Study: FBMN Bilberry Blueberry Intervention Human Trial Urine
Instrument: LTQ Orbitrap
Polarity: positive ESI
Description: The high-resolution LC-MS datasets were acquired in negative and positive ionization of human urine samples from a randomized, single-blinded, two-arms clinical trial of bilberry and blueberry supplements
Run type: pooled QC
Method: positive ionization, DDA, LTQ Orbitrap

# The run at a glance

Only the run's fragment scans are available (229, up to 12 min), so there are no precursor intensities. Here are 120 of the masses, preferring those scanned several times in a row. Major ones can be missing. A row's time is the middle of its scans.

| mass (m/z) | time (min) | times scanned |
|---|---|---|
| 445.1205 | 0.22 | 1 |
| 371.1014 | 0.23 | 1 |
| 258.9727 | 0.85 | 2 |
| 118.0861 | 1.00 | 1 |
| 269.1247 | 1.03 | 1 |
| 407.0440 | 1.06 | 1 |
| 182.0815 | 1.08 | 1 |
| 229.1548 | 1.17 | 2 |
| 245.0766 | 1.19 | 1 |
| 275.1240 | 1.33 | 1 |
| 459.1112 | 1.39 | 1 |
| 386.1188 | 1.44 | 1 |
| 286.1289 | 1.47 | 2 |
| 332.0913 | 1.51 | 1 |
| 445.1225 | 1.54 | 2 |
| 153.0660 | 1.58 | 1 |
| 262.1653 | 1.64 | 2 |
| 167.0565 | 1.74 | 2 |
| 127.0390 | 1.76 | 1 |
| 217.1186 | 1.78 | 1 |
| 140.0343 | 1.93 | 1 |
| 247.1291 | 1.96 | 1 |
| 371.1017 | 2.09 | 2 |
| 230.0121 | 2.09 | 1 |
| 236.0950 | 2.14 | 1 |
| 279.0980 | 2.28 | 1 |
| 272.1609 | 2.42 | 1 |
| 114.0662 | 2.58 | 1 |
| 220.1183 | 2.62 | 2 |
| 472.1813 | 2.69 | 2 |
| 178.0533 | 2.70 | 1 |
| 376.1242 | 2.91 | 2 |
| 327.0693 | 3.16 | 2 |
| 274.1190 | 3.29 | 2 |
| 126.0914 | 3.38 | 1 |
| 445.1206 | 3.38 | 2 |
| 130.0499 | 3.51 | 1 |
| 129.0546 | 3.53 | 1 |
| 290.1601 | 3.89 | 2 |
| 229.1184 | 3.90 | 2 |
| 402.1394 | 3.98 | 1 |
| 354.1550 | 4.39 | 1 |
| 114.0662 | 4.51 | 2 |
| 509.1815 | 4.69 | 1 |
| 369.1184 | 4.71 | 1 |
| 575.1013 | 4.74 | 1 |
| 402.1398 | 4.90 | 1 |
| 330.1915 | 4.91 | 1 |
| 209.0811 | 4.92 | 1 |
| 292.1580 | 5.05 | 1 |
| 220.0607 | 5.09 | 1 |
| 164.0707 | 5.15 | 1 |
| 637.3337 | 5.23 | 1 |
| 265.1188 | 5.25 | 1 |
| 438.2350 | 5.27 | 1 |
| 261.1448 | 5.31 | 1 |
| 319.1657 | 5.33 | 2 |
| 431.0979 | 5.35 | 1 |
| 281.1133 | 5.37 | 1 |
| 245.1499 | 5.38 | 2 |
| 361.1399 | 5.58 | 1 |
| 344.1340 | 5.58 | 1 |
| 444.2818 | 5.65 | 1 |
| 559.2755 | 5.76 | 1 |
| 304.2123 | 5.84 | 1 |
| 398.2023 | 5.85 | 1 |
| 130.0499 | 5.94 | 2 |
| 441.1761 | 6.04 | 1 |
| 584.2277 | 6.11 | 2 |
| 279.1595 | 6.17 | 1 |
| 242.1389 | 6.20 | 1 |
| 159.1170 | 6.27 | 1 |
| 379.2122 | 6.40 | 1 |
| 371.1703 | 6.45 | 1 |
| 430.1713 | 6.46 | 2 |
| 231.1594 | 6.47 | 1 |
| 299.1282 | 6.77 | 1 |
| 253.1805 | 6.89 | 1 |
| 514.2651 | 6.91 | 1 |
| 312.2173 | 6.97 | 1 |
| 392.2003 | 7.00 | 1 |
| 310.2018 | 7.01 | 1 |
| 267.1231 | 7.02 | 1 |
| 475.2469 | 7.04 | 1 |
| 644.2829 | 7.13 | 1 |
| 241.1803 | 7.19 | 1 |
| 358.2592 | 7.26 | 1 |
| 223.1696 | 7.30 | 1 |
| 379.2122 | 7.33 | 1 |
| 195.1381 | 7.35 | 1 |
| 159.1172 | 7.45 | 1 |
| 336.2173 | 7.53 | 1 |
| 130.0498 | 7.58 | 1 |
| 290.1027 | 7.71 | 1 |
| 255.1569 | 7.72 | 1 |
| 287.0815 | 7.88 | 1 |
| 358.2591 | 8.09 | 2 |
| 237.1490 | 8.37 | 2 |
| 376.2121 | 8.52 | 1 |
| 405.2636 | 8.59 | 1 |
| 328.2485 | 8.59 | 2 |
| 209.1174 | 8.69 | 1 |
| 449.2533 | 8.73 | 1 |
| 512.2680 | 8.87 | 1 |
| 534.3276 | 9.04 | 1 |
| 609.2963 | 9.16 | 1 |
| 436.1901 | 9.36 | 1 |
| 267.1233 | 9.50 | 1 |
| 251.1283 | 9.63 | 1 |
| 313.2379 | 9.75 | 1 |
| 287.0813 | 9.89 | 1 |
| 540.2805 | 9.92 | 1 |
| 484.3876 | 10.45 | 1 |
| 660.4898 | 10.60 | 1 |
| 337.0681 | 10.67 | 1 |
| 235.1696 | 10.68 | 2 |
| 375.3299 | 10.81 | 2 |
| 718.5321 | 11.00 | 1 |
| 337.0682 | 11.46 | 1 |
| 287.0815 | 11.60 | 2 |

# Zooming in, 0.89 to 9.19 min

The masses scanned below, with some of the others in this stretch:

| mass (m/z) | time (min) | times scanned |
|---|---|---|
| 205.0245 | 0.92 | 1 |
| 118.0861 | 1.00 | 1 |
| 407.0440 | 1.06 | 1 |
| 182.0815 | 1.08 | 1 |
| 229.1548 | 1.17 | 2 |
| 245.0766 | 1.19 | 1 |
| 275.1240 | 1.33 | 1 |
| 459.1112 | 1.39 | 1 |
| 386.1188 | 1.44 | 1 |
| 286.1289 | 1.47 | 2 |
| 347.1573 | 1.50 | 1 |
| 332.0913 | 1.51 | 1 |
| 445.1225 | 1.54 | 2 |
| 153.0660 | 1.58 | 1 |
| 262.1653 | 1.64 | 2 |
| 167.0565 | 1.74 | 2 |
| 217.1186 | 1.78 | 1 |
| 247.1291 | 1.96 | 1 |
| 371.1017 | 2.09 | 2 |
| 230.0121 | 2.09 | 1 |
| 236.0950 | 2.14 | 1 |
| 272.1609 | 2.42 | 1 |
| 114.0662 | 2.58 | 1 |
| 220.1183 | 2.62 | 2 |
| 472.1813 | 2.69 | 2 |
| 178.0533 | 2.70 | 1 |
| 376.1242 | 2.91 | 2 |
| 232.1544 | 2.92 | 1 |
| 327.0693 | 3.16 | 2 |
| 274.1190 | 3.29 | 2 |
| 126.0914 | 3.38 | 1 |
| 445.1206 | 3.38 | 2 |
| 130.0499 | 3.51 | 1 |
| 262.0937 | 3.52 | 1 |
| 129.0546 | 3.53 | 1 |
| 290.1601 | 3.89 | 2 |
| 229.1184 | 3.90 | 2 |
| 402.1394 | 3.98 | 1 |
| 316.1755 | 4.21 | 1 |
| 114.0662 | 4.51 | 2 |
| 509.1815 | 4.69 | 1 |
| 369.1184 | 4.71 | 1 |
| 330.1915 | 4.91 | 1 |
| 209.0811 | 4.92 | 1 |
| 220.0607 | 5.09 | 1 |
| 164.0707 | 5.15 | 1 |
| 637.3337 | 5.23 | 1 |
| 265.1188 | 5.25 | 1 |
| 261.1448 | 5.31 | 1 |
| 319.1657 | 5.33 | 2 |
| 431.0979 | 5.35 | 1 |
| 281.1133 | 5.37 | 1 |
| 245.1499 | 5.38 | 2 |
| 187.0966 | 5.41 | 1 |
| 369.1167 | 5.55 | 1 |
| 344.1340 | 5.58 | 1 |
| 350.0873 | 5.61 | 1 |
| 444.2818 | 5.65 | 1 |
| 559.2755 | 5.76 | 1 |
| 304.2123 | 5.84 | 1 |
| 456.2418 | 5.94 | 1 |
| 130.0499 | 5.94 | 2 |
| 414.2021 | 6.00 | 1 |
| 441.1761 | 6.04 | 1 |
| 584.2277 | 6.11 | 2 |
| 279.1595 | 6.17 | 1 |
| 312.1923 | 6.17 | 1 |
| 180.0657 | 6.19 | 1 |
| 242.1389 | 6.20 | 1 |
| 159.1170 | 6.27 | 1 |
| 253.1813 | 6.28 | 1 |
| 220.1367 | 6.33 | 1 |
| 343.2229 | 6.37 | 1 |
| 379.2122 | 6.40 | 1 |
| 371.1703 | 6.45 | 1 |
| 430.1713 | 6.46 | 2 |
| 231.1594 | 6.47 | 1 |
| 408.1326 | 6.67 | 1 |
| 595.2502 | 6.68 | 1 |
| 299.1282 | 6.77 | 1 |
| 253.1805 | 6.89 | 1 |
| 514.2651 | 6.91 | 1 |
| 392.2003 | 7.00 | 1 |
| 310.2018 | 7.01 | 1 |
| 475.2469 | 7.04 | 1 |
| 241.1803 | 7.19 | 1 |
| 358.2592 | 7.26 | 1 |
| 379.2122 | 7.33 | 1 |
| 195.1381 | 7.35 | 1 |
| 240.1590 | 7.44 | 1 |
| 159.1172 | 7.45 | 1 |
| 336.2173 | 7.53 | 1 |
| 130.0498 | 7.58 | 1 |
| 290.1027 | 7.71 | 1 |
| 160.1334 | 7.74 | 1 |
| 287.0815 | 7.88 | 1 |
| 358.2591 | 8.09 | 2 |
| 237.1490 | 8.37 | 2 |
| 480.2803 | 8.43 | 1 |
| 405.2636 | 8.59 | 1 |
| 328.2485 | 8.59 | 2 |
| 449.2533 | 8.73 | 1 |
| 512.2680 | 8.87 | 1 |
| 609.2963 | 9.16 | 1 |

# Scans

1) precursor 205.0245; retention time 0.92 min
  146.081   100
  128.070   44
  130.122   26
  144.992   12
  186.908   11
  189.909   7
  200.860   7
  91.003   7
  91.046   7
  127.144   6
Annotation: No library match. No formula scored well.

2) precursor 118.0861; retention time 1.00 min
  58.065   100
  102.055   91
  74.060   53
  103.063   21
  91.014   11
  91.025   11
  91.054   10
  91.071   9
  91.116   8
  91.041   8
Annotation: The ion is C5H12NO2+. (p = 1.00).
Peak formulas, by exact mass: 58.065 C3H8N+ (C2H4O2 lost); 74.060 C3H8NO+ (C2H4O lost); 102.055 C4H8NO2+ (CH4 lost)

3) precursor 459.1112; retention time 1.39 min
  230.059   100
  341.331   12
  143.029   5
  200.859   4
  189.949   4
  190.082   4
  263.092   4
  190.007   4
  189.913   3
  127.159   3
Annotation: Best ion formula, uncertain: C24H19N4O4S+. (p = 0.69)

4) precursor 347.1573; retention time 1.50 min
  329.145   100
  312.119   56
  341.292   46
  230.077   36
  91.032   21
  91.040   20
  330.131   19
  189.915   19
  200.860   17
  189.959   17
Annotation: Best ion formula, uncertain: C16H24N2NaO5+.

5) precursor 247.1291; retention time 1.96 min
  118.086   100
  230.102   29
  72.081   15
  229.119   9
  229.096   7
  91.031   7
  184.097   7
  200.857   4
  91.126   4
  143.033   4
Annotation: C10H19N2O5+; most likely C10H18N2O5 as [M+H]+. No structure assigned. (p = 0.95).
Peak formulas, by exact mass: 72.081 C4H10N+; 118.086 C5H12NO2+; 184.097 C9H14NO3+ (CH5NO2 lost); 230.102 C10H16NO5+ (NH3 lost)
Chance of each structure for C10H18N2O5 [M+H]+: gamma-glutamylvaline, CC(C)C(NC(=O)CCC(N)C(=O)O)C(=O)O 0.51; 2-amino-5-[[(1S)-1-carboxybutyl]amino]-5-oxopentanoic acid, CCCC(NC(=O)CCC(N)C(=O)O)C(=O)O 0.08; something else 0.41

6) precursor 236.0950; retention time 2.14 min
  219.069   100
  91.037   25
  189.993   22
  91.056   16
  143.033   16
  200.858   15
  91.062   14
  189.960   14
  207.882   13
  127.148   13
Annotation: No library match. Ranked ion formulas (unconfirmed): C9H18NO4S+ 0.36. Mass differences fit NH3 to 219.069.

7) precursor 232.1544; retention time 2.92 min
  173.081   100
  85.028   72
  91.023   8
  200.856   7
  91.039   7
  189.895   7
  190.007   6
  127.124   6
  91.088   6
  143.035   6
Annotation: acylcarnitine; CAR 4:0; C11H21NO4; [M+H]+.
Peak formulas, by exact mass: 85.028 C4H5O2+; 91.039 C3H7O3+; 173.081 C8H13O4+ (C3H9N lost)

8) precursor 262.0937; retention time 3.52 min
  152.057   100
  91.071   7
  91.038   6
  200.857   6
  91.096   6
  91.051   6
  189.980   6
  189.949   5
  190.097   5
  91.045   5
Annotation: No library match. No formula scored well.

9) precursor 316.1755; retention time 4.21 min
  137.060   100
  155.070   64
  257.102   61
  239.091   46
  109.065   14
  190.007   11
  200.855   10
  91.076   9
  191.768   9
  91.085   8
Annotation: The ion is C15H26NO6+. (p = 1.00).
Peak formulas, by exact mass: 91.076 C4H11O2+; 109.065 C7H9O+; 137.060 C8H9O2+; 155.070 C8H11O3+; 239.091 C12H15O5+; 257.102 C12H17O6+ (C3H9N lost)

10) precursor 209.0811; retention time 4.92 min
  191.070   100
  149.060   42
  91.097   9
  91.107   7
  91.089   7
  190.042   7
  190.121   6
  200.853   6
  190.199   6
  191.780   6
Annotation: The ion is C11H13O4+. (p = 0.92).
Peak formulas, by exact mass: 149.060 C9H9O2+ (C2H4O2 lost); 191.070 C11H11O3+ (H2O lost)

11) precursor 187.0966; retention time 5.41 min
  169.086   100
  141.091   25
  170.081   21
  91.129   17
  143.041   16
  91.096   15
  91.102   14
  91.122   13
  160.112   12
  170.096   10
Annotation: Best ion formula, uncertain: C9H15O4+. (p = 0.81).
Peak formulas, by exact mass: 141.091 C8H13O2+ (CH2O2 lost); 169.086 C9H13O3+ (H2O lost)

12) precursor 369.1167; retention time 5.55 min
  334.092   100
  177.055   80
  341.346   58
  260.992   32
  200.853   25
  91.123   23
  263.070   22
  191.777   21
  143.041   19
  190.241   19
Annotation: Best ion formula, uncertain: C17H21O9+. A better scan would help confirm this. Much of the strong signal is not assigned to this ion.

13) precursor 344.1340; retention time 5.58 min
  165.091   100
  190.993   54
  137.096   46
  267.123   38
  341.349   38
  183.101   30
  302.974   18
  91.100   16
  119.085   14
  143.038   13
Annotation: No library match. No formula scored well.

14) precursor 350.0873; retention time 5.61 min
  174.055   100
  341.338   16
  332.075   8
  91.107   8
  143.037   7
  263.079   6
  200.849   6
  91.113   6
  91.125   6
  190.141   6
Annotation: Best ion formula, uncertain: C16H16NO8+. (p = 0.60).
Peak formulas, by exact mass: 174.055 C10H8NO2+; 332.075 C16H14NO7+ (H2O lost)

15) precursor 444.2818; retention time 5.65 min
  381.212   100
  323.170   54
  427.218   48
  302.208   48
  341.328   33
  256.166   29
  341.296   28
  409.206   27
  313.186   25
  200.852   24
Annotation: Best ion formula, uncertain: C20H38N5O6+. A better scan would help confirm this.

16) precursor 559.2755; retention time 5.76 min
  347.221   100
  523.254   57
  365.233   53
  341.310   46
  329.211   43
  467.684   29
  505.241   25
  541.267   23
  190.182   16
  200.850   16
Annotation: The ion is C27H43O12+. A better scan would help confirm this.

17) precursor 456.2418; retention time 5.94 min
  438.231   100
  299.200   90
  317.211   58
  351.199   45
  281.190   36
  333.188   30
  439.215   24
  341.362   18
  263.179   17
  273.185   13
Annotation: C23H38NO6S+; most likely C23H37NO6S as [M+H]+. No structure assigned. (p = 0.75).
Peak formulas, by exact mass: 263.179 C20H23+; 281.190 C20H25O+; 299.200 C20H27O2+; 317.211 C20H29O3+; 333.188 C20H29O2S+; 438.231 C23H36NO5S+ (H2O lost); 439.215 C23H35O6S+ (NH3 lost)

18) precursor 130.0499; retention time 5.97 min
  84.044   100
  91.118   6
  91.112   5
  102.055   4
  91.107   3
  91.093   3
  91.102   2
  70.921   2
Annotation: C5H8NO3+; most likely C5H7NO3 as [M+H]+. No structure assigned. (p = 0.87).
Peak formulas, by exact mass: 84.044 C4H6NO+ (CH2O2 lost)
Chance of each structure for C5H7NO3 [M+H]+: Pyroglutamic acid, O=C1CCC(C(=O)O)N1 0.04; 3-imino-4-oxopentanoic acid, CC(=O)C(=N)CC(=O)O 0.04; 4-Oxoproline, O=C1CNC(C(=O)O)C1 0.04; something else 0.88

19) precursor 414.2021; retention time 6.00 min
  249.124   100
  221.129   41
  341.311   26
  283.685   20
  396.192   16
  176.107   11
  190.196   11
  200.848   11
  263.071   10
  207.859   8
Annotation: C22H28N3O5+; most likely C22H27N3O5 as [M+H]+. No structure assigned. (p = 0.92).
Peak formulas, by exact mass: 176.107 C11H14NO+; 221.129 C12H17N2O2+; 249.124 C13H17N2O3+; 396.192 C22H26N3O4+ (H2O lost)
Chance of each structure for C22H27N3O5 [M+H]+: Thr-Phe-Phe, CC(O)C(N)C(=O)NC(Cc1ccccc1)C(=O)NC(Cc1ccccc1)C(=O)O 0.19; SKL-NP, COc1ccc(N2CCN(C(=O)CC(OC(N)=O)c3ccccc3)CC2)cc1OC 0.10; Phe-Thr-Phe, CC(O)C(NC(=O)C(N)Cc1ccccc1)C(=O)NC(Cc1ccccc1)C(=O)O 0.04; something else 0.67

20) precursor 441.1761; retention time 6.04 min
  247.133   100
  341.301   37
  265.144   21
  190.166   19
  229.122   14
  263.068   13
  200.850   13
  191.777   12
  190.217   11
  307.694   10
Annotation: Best ion formula, uncertain: C21H29O10+. A better scan would help confirm this.

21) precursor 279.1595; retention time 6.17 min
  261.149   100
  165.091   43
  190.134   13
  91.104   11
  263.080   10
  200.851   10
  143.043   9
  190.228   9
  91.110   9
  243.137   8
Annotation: [M+H]+ of C16H22O4; a weak lead is alpha-Cehc, Cc1c(C)c2c(c(C)c1O)CCC(C)(CCC(=O)O)O2 or something close to it. (p = 0.54).
Peak formulas, by exact mass: 165.091 C10H13O2+; 190.134 C13H18O+•; 243.137 C16H19O2+ (2 H2O lost); 261.149 C16H21O3+ (H2O lost)
Chance of each structure for C16H22O4 [M+H]+: alpha-Cehc, Cc1c(C)c2c(c(C)c1O)CCC(C)(CCC(=O)O)O2 0.41; alpha-tocopheronolactone, Cc1c(C)c(O)c(CCC2(C)CCC(=O)O2)c(C)c1O 0.03; something else 0.56

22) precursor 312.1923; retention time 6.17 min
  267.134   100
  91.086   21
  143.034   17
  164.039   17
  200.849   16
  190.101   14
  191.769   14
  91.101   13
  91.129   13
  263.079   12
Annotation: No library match. No formula scored well. Mass differences fit C2H7N to 267.134.

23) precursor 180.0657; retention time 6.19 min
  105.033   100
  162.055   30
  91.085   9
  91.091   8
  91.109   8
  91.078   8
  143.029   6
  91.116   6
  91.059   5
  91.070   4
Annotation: C9H10NO3+; most likely C9H9NO3 as [M+H]+. No structure assigned. A better scan would help confirm this. (p = 0.86).
Peak formulas, by exact mass: 105.033 C7H5O+ (C2H5NO2 lost); 162.055 C9H8NO2+ (H2O lost)
Chance of each structure for C9H9NO3 [M+H]+: Hippuric acid, O=C(O)CNC(=O)c1ccccc1 0.26; something else 0.74

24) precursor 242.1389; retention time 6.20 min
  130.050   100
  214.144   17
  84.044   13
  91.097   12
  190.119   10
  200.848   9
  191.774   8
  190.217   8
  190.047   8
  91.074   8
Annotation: The ion is C12H20NO4+. (p = 0.92).
Peak formulas, by exact mass: 84.044 C4H6NO+; 130.050 C5H8NO3+; 214.144 C11H20NO3+ (CO lost)

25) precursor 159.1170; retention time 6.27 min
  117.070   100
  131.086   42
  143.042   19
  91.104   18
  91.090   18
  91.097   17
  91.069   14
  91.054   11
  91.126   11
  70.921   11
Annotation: Best ion formula, uncertain: C12H15+. A better scan would help confirm this. (p = 0.71).
Peak formulas, by exact mass: 91.054 C7H7+ (C5H8 lost); 117.070 C9H9+ (C3H6 lost); 131.086 C10H11+ (C2H4 lost)

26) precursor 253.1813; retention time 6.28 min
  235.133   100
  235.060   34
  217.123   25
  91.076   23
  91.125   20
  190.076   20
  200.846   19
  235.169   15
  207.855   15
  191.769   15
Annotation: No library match. No formula scored well. Mass differences fit H2O to 235.169.

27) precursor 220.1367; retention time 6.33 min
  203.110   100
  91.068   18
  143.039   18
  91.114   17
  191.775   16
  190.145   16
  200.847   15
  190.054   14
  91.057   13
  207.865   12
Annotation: The ion is C10H22NO2S+. A better scan would help confirm this. Much of the strong signal is not assigned to this ion.

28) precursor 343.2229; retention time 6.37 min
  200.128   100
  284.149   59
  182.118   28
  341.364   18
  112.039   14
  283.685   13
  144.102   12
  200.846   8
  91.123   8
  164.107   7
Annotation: The ion is C17H31N2O5+. (p = 0.99).
Peak formulas, by exact mass: 112.039 C5H6NO2+; 144.102 C7H14NO2+; 164.107 C10H14NO+; 182.118 C10H16NO2+; 200.128 C10H18NO3+; 284.149 C14H22NO5+ (C3H9N lost)

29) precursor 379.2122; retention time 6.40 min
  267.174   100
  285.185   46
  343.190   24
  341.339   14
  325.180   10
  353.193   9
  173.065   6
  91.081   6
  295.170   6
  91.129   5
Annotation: [M+H]+ of C21H30O6; best candidate, uncertain: 6-beta-Hydroxycortisol, CC12CCC(=O)C=C1C(O)CC1C2C(O)CC2(C)C1CCC2(O)C(=O)CO. A better scan would help confirm this. (p = 0.53).
Peak formulas, by exact mass: 267.174 C19H23O+; 285.185 C19H25O2+ (C2H6O4 lost); 343.190 C21H27O4+ (2 H2O lost)
Chance of each structure for C21H30O6 [M+H]+: 6-beta-Hydroxycortisol, CC12CCC(=O)C=C1C(O)CC1C2C(O)CC2(C)C1CCC2(O)C(=O)CO 0.53; CC12CC(O)C(=O)C=C1CCC1C2C(O)CC2(C)C1CCC2(O)C(=O)CO 0.07; CC12CCC(=O)C=C1CCC1C2C(O)CC2(C)C1CC(O)C2(O)C(=O)CO 0.06; something else 0.34

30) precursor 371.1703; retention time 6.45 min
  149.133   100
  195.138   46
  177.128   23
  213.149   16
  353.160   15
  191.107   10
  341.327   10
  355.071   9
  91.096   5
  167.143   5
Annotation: C18H27O8+; most likely C18H26O8 as [M+H]+. No structure assigned. (p = 0.72).
Peak formulas, by exact mass: 149.133 C11H17+; 167.143 C11H19O+; 177.128 C12H17O+; 191.107 C12H15O2+; 195.138 C12H19O2+; 213.149 C12H21O3+; 353.160 C18H25O7+ (H2O lost)

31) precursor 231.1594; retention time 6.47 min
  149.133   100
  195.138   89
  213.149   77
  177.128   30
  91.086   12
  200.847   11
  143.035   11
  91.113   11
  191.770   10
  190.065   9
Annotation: Best ion formula, uncertain: C12H23O4+. Another ion of the same compound would help confirm this. (p = 0.88).
Peak formulas, by exact mass: 149.133 C11H17+; 177.128 C12H17O+ (3 H2O lost); 195.138 C12H19O2+ (2 H2O lost); 213.149 C12H21O3+ (H2O lost)

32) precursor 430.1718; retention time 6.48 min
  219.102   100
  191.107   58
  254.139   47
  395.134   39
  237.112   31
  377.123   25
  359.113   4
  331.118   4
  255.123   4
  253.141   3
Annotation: The ion is C19H28NO10+. (p = 0.98).
Peak formulas, by exact mass: 191.107 C12H15O2+; 219.102 C13H15O3+; 237.112 C13H17O4+; 254.139 C13H20NO4+; 377.123 C19H21O8+ (2 H2O + NH3 lost); 395.134 C19H23O9+ (H2O + NH3 lost)

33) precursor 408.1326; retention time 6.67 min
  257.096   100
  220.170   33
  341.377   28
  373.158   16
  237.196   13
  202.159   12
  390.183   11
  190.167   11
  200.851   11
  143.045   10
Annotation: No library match. No formula scored well.

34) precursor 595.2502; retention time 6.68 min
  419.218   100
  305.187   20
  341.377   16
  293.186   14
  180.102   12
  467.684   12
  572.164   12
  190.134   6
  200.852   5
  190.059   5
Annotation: Best ion formula, uncertain: C31H40NaO10+. (p = 0.58).
Peak formulas, by exact mass: 293.186 C19H26NaO+; 305.187 C20H26NaO+; 419.218 C25H32NaO4+

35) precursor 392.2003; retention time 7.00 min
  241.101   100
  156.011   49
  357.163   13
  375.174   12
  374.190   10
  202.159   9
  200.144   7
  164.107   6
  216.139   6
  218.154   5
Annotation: C20H30N3O3S+; most likely C20H29N3O3S as [M+H]+. No structure assigned. (p = 1.00).
Peak formulas, by exact mass: 156.011 C6H6NO2S+; 164.107 C10H14NO+; 200.144 C14H18N+; 202.159 C14H20N+; 216.139 C14H18NO+; 218.154 C14H20NO+; 241.101 C11H17N2O2S+; 357.163 C20H25N2O2S+ (H2O + NH3 lost); 374.190 C20H28N3O2S+ (H2O lost); 375.174 C20H27N2O3S+ (NH3 lost)
Chance of each structure for C20H29N3O3S [M+H]+: CC(C)CN(CC(O)C(N)Cc1ccccc1)S(=O)(=O)c1ccc(N)cc1 0.56; something else 0.44

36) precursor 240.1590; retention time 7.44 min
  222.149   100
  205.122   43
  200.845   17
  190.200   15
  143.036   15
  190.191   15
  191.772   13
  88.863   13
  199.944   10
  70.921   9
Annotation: The ion is C13H22NO3+. (p = 0.98).
Peak formulas, by exact mass: 205.122 C13H17O2+ (H2O + NH3 lost); 222.149 C13H20NO2+ (H2O lost)

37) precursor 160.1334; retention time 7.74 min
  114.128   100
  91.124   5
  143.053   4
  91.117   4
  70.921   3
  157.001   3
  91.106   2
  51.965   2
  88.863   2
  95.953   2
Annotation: The ion is C8H18NO2+. (p = 0.95). Class: Carboxylic acids and derivatives.
Peak formulas, by exact mass: 114.128 C7H16N+ (CH2O2 lost)

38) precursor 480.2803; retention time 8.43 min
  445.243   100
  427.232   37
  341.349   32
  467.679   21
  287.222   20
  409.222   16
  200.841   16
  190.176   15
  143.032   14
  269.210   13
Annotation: C22H42NO10+; most likely C22H38O10 as [M+NH4]+. No structure assigned. A better scan would help confirm this. (p = 0.89).
Peak formulas, by exact mass: 269.210 C16H29O3+; 409.222 C22H33O7+; 427.232 C22H35O8+ (2 H2O + NH3 lost); 445.243 C22H37O9+ (H2O + NH3 lost)

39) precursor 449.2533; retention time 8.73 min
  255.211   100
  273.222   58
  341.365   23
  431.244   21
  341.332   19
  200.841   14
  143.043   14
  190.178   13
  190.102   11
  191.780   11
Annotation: The ion is C25H37O7+. (p = 0.92).
Peak formulas, by exact mass: 255.211 C19H27+; 273.222 C19H29O+

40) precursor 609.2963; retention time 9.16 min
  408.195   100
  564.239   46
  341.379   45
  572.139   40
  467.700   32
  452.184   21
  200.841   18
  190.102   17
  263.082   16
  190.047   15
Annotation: Best ion formula, uncertain: C37H41N2O6+.

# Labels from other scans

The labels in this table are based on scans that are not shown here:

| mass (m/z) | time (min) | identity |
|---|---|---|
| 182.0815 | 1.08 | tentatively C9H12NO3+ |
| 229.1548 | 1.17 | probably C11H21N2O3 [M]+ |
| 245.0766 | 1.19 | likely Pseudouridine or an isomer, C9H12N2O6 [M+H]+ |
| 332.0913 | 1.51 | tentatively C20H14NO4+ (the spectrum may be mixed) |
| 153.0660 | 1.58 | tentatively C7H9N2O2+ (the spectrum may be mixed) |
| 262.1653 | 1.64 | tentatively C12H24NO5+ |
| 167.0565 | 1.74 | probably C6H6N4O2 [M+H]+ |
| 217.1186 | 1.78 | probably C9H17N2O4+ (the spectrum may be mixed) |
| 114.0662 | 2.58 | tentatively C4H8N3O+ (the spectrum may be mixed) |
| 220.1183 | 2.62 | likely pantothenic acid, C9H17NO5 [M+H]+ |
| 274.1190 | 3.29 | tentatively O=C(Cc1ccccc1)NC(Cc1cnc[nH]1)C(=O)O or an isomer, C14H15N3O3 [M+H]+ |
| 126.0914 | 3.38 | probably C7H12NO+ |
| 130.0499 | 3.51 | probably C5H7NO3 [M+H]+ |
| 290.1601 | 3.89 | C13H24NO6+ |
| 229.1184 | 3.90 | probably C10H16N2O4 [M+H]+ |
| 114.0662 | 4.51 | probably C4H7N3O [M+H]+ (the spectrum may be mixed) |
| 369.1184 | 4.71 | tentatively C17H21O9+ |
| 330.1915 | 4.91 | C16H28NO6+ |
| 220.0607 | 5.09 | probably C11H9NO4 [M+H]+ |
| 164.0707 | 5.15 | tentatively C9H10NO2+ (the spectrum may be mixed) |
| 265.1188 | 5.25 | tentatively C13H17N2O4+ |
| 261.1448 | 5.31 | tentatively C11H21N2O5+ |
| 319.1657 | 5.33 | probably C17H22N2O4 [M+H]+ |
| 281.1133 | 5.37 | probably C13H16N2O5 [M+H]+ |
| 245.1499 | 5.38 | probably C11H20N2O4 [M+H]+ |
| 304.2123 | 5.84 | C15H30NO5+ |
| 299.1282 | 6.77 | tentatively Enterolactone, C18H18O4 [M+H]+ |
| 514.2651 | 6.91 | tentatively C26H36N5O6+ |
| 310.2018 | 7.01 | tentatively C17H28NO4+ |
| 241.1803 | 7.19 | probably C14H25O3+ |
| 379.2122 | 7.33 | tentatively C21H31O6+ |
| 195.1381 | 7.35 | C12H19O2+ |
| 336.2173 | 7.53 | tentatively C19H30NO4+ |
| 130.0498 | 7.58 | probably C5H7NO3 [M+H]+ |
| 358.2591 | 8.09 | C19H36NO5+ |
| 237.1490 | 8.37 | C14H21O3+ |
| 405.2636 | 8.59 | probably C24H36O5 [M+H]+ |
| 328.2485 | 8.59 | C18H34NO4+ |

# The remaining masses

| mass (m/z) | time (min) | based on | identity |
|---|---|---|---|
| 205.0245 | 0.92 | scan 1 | unassigned |
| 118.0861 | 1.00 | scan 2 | C5H12NO2+ |
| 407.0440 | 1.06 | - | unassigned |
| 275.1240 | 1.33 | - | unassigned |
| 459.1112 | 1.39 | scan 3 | tentatively C24H19N4O4S+ |
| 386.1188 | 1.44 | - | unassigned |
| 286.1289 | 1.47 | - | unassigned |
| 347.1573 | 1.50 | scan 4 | tentatively C16H24N2NaO5+ |
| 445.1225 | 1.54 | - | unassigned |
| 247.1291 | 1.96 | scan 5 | probably C10H18N2O5 [M+H]+ |
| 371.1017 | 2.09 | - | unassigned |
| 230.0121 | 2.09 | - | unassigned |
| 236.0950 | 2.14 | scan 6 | unassigned |
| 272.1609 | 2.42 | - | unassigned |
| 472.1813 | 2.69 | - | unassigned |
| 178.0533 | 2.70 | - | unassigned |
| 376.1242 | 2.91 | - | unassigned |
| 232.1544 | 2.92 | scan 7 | CAR 4:0, C11H21NO4 [M+H]+ |
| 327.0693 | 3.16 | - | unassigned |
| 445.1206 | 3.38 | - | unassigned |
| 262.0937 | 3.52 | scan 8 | unassigned |
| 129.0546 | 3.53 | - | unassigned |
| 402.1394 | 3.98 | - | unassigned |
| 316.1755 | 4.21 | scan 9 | C15H26NO6+ |
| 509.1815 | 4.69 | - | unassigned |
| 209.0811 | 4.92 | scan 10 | C11H13O4+ |
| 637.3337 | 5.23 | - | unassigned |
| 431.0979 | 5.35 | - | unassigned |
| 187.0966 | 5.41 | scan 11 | tentatively C9H15O4+ |
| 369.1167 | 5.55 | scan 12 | tentatively C17H21O9+ (the spectrum may be mixed) |
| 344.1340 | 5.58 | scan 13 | unassigned |
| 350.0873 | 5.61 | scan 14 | tentatively C16H16NO8+ |
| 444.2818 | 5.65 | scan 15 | tentatively C20H38N5O6+ |
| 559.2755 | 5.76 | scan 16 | probably C27H43O12+ |
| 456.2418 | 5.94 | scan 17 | probably C23H37NO6S [M+H]+ |
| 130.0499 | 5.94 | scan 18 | probably C5H7NO3 [M+H]+ |
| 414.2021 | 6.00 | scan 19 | probably C22H27N3O5 [M+H]+ |
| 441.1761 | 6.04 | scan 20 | tentatively C21H29O10+ |
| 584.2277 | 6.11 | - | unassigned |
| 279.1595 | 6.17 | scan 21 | tentatively alpha-Cehc or an isomer, C16H22O4 [M+H]+ |
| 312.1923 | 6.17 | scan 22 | unassigned |
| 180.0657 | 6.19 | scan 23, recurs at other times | probably C9H9NO3 [M+H]+ (perhaps background, or a peak's tail) |
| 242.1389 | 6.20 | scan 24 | C12H20NO4+ |
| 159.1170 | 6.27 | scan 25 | tentatively C12H15+ |
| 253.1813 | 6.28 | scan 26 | unassigned |
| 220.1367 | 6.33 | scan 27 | probably C10H22NO2S+ (the spectrum may be mixed) |
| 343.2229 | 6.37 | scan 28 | C17H31N2O5+ |
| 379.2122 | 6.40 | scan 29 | tentatively 6-beta-Hydroxycortisol, C21H30O6 [M+H]+ |
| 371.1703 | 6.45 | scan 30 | probably C18H26O8 [M+H]+ |
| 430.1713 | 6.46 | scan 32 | C19H28NO10+ |
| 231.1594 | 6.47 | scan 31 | tentatively C12H23O4+ |
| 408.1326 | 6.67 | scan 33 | unassigned |
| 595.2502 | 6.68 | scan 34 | tentatively C31H40NaO10+ |
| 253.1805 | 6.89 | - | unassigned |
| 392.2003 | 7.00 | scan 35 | probably C20H29N3O3S [M+H]+ |
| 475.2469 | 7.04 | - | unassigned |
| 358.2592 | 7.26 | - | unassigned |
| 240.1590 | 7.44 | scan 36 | C13H22NO3+ |
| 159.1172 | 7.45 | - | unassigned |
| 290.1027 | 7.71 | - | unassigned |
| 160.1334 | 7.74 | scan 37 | C8H18NO2+ |
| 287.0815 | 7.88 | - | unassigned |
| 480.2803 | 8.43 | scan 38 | probably C22H38O10 [M+NH4]+ |
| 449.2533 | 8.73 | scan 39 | C25H37O7+ |
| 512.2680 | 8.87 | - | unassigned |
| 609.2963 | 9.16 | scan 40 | tentatively C37H41N2O6+ |